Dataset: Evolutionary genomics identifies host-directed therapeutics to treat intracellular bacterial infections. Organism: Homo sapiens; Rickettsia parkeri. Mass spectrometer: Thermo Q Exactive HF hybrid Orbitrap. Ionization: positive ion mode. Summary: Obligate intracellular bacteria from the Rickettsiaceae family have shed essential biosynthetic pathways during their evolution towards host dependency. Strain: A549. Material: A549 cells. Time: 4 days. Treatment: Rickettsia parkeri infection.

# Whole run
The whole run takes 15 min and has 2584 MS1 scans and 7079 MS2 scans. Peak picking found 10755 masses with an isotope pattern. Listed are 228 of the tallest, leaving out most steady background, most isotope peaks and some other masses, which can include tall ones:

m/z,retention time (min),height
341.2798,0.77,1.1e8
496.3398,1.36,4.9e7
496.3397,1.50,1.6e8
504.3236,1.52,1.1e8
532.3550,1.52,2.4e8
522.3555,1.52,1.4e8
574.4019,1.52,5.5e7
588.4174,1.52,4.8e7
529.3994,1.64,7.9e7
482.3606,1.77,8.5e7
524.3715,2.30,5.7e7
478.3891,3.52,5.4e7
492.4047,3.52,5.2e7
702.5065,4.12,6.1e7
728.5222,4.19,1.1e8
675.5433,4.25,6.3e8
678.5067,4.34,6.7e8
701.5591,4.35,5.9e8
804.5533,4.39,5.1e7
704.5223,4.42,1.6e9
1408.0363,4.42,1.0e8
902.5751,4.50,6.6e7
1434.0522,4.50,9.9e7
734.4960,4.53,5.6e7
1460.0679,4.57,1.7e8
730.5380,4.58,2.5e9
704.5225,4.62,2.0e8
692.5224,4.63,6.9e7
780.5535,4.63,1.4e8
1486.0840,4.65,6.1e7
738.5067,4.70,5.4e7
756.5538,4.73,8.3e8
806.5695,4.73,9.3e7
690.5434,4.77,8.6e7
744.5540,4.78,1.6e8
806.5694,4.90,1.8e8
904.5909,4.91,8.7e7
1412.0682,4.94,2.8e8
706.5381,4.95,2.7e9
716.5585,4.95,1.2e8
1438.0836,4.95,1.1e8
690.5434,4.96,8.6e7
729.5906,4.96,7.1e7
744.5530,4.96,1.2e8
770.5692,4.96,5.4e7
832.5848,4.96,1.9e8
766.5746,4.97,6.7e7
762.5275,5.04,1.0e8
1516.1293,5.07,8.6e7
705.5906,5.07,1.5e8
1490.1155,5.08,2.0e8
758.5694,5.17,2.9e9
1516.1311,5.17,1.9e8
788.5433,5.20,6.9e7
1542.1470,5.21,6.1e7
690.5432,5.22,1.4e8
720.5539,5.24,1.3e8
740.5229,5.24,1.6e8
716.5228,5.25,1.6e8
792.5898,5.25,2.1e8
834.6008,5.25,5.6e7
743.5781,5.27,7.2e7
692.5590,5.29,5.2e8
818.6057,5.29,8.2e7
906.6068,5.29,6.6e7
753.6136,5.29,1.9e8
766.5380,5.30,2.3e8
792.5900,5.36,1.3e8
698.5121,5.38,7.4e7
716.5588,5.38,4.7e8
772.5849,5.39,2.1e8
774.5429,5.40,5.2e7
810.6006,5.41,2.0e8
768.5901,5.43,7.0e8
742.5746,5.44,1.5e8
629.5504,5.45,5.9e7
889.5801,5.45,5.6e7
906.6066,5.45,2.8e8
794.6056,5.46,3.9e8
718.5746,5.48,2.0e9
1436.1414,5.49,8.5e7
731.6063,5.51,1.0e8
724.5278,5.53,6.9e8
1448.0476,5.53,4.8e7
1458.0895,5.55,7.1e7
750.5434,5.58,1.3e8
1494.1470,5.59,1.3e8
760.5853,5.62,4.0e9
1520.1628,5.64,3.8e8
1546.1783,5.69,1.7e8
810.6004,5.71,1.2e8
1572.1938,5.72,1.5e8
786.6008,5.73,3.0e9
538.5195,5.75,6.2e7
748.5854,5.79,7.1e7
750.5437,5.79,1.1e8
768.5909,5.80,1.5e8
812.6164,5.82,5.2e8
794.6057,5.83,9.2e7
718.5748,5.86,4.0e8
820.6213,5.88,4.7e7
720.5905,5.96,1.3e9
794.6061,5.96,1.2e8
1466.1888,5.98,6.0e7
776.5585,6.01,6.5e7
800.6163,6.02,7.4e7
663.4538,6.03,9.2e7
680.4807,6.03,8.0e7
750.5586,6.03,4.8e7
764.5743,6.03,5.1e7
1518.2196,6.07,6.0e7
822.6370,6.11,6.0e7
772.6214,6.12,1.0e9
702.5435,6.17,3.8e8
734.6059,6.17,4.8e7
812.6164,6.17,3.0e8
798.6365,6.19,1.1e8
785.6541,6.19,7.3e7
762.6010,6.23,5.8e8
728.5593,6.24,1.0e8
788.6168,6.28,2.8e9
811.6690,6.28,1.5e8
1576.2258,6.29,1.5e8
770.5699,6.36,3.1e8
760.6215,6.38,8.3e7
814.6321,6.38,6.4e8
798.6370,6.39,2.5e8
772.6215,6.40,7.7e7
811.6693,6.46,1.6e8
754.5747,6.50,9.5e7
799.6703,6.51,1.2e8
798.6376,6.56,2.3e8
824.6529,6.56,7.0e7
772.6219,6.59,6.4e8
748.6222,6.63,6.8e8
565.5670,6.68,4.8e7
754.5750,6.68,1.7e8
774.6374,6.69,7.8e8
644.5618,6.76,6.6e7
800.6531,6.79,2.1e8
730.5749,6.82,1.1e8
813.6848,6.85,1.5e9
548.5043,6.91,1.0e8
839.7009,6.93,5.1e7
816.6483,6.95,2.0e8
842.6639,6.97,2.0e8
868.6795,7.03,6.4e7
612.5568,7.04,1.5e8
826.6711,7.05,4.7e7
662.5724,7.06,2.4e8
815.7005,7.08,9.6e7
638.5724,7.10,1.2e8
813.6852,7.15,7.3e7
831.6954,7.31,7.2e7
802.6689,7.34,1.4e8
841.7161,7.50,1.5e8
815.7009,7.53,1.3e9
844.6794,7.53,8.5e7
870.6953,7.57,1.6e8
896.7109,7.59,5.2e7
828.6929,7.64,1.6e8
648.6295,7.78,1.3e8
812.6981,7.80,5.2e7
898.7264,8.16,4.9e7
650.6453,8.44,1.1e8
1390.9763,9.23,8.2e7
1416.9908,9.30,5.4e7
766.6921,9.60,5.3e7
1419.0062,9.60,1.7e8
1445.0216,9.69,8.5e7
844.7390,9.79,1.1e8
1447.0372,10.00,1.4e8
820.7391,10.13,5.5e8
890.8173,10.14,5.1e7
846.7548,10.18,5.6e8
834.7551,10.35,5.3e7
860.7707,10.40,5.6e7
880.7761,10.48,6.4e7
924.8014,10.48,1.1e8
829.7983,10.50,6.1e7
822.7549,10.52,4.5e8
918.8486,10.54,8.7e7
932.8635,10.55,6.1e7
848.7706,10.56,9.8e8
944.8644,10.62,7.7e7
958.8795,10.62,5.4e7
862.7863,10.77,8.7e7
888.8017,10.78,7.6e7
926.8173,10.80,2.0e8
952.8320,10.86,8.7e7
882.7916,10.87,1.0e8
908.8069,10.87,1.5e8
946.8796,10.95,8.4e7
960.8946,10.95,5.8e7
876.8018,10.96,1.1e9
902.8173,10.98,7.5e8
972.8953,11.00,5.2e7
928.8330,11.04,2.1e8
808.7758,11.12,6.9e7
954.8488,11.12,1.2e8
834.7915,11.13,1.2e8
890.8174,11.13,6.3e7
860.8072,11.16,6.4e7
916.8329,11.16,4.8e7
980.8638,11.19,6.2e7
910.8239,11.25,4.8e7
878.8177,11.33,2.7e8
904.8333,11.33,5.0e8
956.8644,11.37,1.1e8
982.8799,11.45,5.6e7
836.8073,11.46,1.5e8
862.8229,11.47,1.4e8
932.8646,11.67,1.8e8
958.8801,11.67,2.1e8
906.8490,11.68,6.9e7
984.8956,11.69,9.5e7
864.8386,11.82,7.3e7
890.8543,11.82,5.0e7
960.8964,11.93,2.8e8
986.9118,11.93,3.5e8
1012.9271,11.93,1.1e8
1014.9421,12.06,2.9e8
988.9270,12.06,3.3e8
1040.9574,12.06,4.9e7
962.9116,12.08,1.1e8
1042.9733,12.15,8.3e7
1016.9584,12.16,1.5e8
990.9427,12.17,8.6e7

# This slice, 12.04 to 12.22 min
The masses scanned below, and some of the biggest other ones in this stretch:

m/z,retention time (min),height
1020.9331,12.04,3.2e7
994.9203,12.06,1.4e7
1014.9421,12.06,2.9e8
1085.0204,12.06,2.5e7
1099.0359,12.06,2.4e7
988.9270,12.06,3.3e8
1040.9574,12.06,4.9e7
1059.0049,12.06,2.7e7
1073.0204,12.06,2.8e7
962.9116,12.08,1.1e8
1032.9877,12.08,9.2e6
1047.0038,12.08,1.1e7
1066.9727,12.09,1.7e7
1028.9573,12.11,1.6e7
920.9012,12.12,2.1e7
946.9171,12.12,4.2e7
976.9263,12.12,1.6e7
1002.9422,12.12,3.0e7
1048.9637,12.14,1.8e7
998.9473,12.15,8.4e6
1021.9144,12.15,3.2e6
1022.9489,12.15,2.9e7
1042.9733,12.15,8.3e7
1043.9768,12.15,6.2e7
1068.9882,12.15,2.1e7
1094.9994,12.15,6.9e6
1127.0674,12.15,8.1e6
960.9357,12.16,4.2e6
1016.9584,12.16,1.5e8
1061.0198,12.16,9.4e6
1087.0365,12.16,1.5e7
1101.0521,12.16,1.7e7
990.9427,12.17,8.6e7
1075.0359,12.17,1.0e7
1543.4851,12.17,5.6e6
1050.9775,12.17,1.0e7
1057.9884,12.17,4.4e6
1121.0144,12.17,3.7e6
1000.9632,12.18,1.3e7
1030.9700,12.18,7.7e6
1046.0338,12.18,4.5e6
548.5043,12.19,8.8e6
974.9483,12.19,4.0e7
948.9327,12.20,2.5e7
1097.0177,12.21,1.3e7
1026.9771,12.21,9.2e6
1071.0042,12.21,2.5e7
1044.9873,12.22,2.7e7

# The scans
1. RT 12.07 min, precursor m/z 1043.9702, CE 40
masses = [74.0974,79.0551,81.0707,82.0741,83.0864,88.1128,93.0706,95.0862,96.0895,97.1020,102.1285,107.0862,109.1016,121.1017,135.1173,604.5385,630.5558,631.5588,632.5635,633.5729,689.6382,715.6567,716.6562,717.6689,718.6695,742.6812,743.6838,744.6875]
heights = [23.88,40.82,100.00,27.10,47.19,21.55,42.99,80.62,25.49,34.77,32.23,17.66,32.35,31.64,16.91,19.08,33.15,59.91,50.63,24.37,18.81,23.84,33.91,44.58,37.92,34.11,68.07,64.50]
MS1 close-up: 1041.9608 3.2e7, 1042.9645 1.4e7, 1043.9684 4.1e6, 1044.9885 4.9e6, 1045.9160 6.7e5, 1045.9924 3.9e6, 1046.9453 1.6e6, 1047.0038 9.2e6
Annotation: Best ion formula, uncertain: C66H127N2O6+. Another ion of the same compound would help confirm this.

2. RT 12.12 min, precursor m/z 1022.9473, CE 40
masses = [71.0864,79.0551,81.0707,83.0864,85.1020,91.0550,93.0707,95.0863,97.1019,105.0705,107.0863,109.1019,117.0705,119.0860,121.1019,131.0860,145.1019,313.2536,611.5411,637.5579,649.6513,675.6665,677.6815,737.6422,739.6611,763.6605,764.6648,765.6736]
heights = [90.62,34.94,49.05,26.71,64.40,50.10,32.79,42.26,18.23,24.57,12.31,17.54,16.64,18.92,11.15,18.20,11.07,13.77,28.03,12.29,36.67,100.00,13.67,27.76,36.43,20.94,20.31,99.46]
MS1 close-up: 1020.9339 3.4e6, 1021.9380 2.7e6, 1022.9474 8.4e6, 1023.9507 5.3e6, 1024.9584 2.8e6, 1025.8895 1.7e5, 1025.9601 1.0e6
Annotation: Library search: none. No confident formula. Low-mass fragments fit 95.0863 C7H11+, 91.0550 C7H7+, 85.1020 C6H13+, 81.0707 C6H9+, 71.0864 C5H11+.

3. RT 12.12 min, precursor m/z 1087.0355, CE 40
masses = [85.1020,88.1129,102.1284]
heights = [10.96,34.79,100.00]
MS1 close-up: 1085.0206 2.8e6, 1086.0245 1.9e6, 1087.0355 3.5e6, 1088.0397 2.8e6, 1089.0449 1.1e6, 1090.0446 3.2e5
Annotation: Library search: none. No confident formula. Low-mass fragments fit 102.1284 C6H16N+, 88.1129 C5H14N+, 85.1020 C6H13+.

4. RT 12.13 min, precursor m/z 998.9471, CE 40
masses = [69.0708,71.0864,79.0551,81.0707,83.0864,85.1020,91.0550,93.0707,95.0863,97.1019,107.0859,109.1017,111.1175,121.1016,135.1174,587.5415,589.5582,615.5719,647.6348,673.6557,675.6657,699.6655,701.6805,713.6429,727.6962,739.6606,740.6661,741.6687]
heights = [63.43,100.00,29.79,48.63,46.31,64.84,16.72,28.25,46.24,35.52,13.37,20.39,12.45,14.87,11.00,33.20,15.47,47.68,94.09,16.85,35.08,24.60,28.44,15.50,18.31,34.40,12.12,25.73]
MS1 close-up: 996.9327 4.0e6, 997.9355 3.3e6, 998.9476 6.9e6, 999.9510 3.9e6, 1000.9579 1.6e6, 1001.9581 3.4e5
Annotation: Best ion formula, uncertain: C63H125NNaO5+. Another ion of the same compound would help confirm this.

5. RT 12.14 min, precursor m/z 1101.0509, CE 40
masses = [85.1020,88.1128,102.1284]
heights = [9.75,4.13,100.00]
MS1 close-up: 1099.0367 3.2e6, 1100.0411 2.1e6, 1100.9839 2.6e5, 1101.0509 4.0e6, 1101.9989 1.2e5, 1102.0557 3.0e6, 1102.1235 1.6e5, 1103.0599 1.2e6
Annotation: Best ion formula, uncertain: C71H138NO6+.

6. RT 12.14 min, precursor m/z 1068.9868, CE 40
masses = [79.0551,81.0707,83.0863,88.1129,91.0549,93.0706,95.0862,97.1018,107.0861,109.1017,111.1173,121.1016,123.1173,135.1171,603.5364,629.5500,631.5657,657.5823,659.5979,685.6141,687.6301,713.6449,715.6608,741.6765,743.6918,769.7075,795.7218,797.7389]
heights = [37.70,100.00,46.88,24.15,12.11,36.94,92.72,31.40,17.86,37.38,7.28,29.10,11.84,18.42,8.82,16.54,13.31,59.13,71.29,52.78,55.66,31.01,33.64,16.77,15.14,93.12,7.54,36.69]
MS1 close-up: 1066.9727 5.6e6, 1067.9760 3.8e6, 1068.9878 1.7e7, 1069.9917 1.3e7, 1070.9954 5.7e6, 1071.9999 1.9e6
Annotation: Best ion formula, uncertain: C69H130NO6+. This scan alone may not settle the call.

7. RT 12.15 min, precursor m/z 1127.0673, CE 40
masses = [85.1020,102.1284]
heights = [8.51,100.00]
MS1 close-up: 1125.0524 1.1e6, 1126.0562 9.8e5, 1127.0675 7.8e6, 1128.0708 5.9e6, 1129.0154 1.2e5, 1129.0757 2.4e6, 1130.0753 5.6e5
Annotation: Best ion formula, uncertain: C73H140NO6+. This scan alone may not settle the call.

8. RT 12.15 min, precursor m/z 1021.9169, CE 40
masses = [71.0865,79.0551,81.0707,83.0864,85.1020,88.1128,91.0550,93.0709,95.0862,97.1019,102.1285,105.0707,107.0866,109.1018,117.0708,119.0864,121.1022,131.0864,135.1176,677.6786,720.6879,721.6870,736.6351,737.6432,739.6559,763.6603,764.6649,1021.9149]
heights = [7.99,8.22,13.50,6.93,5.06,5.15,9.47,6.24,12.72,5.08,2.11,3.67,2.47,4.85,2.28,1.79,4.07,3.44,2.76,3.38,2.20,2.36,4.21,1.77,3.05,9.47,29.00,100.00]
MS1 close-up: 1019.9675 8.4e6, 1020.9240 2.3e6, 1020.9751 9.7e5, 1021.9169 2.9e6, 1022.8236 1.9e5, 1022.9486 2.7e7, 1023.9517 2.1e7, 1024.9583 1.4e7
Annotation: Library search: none. No confident formula. Low-mass fragments fit 95.0862 C7H11+, 91.0550 C7H7+, 83.0864 C6H11+, 81.0707 C6H9+, 79.0551 C6H7+.

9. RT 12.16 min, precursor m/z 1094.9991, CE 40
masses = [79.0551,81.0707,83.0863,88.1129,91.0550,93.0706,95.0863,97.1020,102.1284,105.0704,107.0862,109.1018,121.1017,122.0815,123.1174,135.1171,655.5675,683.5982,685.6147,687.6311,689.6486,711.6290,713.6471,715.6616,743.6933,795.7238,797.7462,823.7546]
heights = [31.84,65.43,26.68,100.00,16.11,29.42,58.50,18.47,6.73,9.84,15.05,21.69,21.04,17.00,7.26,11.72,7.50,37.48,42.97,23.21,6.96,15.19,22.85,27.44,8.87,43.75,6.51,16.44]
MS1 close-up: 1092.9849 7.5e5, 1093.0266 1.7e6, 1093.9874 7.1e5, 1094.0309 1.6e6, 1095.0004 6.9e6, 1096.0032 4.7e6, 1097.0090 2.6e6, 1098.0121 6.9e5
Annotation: Best ion formula, uncertain: C69H133NNaO6+. Another ion of the same compound would help confirm this.

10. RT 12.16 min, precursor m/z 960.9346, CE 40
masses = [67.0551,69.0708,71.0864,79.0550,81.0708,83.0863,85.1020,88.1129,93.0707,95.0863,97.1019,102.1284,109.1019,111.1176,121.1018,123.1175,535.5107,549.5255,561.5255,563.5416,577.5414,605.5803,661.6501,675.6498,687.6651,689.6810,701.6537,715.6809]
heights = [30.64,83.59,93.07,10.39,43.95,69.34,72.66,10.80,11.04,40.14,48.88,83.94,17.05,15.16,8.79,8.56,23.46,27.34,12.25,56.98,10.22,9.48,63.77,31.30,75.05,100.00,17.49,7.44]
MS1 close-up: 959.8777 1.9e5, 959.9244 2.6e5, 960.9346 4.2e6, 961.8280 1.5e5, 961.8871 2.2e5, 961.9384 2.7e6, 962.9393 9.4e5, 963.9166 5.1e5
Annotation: Fragments: 563.5416 C37H71O3+, 97.1019 C7H13+, 85.1020 C6H13+, 83.0863 C6H11+, 71.0864 C5H11+, 69.0708 C5H9+. Best ion formula, uncertain: C62H122NO5+.

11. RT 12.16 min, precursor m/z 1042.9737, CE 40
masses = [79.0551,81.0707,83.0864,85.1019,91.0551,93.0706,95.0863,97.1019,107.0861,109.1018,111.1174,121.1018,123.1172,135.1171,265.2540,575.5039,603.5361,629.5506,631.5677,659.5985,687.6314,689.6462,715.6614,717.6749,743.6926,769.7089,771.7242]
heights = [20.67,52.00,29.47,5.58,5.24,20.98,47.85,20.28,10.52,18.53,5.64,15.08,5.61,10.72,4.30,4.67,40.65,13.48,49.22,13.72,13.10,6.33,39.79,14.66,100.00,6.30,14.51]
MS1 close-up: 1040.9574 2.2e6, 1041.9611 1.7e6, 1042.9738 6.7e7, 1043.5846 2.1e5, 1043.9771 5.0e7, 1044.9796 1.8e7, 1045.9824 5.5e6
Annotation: Assigned product ions: 95.0863 C7H11+, 81.0707 C6H9+. Composition C67H128NO6+; not identified further.

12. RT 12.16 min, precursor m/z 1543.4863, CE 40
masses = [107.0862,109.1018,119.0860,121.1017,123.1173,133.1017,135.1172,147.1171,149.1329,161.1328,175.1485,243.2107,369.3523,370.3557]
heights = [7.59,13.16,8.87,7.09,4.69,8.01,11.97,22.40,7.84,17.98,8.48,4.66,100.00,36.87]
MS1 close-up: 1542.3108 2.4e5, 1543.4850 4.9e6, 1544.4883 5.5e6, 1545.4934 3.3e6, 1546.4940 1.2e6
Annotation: Composition C106H192NO4+; not identified further. Another ion of the same compound would help confirm this.

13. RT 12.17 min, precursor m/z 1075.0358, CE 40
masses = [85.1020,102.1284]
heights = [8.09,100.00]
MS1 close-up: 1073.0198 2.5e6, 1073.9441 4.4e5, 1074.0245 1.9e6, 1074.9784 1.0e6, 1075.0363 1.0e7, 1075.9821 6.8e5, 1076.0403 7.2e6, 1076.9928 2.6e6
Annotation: Best ion formula, uncertain: C69H136NO6+.

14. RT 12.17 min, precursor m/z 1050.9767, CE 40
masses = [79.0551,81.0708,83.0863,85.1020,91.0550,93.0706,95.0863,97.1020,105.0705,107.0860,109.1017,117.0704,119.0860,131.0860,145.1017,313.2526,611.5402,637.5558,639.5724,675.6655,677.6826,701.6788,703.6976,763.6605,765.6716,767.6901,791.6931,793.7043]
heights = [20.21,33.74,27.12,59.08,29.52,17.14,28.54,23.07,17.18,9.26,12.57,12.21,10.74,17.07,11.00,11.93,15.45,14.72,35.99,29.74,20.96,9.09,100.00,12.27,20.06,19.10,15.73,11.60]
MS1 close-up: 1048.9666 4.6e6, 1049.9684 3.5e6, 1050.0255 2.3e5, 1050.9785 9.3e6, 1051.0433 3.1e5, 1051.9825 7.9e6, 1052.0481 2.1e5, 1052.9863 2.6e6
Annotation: Composition C69H128NO5+; not identified further. Class: Glycerolipids. This scan alone may not settle the call.

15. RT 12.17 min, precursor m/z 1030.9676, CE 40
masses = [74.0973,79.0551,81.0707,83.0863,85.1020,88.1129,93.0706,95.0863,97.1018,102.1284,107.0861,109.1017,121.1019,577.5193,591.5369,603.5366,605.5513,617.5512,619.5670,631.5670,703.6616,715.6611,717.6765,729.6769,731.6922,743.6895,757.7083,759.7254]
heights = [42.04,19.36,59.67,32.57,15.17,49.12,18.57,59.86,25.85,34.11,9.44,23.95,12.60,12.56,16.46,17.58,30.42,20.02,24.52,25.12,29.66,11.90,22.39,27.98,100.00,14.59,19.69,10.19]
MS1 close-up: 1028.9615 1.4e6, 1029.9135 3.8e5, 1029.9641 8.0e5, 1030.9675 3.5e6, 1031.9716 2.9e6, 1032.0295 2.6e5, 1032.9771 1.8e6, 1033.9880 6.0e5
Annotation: Best ion formula, uncertain: C66H126NO6+. What was isolated is the M+2 isotope of that ion.

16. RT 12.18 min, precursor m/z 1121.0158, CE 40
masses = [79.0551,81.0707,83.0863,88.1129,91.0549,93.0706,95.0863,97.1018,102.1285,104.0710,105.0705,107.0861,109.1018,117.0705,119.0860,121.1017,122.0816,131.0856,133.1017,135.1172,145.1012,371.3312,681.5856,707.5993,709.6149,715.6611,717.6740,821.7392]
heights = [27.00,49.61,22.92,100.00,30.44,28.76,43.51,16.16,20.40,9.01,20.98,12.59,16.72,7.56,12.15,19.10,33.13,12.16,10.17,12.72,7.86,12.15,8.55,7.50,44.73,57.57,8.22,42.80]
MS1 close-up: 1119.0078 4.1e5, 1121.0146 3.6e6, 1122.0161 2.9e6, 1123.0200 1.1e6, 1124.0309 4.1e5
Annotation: Best ion formula, uncertain: C71H135NNaO6+. Another ion of the same compound would help confirm this.

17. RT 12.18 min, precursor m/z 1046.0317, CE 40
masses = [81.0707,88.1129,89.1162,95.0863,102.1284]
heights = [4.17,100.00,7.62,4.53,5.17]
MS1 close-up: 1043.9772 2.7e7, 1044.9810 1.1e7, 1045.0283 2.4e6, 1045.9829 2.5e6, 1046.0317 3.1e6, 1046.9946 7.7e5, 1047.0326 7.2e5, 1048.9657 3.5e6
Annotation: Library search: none. No confident formula. Low-mass fragments fit 102.1284 C6H16N+, 88.1129 C5H14N+.

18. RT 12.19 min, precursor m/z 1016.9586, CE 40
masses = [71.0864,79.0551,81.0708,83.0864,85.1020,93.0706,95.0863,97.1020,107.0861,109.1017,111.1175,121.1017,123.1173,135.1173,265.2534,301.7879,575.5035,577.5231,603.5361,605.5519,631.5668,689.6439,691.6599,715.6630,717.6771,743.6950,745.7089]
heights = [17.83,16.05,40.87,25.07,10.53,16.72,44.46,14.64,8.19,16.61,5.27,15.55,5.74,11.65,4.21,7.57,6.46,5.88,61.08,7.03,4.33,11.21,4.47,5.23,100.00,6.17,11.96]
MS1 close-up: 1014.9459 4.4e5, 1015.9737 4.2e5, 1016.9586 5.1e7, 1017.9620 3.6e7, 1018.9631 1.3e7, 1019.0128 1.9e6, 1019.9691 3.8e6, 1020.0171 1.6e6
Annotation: Assigned product ions: 95.0863 C7H11+, 83.0864 C6H11+, 81.0708 C6H9+, 71.0864 C5H11+. Level 3: TG 62:2 | C65H122O6 | [M+NH4]+.

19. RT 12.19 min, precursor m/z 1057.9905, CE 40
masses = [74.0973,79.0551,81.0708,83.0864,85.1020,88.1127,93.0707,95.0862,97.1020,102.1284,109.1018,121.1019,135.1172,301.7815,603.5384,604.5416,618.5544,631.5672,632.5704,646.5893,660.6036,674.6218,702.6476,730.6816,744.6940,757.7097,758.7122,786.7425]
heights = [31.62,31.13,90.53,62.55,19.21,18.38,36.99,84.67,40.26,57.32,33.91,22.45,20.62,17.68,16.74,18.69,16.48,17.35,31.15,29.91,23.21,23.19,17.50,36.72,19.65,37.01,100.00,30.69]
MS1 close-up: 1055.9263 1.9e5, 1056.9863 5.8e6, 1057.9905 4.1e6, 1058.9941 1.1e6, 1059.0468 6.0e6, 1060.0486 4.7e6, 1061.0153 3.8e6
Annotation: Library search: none. No confident formula. Low-mass fragments fit 102.1284 C6H16N+, 97.1020 C7H13+, 95.0862 C7H11+, 83.0864 C6H11+, 81.0708 C6H9+.

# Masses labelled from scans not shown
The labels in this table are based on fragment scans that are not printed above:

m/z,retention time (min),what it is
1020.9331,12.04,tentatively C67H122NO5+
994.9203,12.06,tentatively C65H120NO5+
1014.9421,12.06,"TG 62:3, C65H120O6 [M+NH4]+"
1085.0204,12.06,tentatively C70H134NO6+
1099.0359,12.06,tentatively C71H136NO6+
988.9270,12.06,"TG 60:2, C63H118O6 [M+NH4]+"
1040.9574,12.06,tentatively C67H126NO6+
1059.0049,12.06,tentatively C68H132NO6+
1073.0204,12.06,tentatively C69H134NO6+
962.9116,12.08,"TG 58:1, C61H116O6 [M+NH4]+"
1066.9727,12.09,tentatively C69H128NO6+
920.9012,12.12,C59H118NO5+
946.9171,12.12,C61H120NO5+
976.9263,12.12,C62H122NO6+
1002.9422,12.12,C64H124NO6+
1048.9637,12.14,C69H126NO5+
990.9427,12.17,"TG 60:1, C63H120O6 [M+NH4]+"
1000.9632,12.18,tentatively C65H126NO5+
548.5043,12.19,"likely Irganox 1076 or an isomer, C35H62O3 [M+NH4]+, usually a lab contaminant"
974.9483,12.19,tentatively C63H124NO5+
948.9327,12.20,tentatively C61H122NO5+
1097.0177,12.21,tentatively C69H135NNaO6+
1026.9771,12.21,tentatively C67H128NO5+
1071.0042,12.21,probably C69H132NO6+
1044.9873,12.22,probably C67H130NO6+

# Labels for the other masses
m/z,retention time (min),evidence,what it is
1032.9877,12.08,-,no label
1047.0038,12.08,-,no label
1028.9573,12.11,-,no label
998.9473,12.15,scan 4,tentatively C63H125NNaO5+
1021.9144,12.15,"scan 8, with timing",probably [M+Na]+ of the molecule that gives 1016.9584 (TG 62:2)
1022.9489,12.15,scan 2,no label
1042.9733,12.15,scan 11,probably C67H128NO6+
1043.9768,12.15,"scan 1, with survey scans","probably an isotope peak of 1042.9733, and not the ion that its scan alone suggests"
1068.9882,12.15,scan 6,tentatively C69H130NO6+
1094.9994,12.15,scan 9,tentatively C69H133NNaO6+
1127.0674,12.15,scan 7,tentatively C73H140NO6+
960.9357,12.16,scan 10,tentatively C62H122NO5+
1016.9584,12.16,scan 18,"TG 62:2, C65H122O6 [M+NH4]+"
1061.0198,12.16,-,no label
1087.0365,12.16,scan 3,no label
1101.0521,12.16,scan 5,tentatively C71H138NO6+
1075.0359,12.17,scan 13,tentatively C69H136NO6+
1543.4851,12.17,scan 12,probably C106H192NO4+
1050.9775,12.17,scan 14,probably C69H128NO5+
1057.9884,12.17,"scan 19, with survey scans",probably an isotope peak of 1056.9860
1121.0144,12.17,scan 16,tentatively C71H135NNaO6+
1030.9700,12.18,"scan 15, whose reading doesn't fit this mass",no label
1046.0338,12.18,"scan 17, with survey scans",probably an isotope peak of 1045.0283

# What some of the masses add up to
- At 12.16 min, 2 masses probably come from one molecule, TG 62:2 (C65H122O6): 1016.9584 [M+NH4]+ and 1021.9144 [M+Na]+.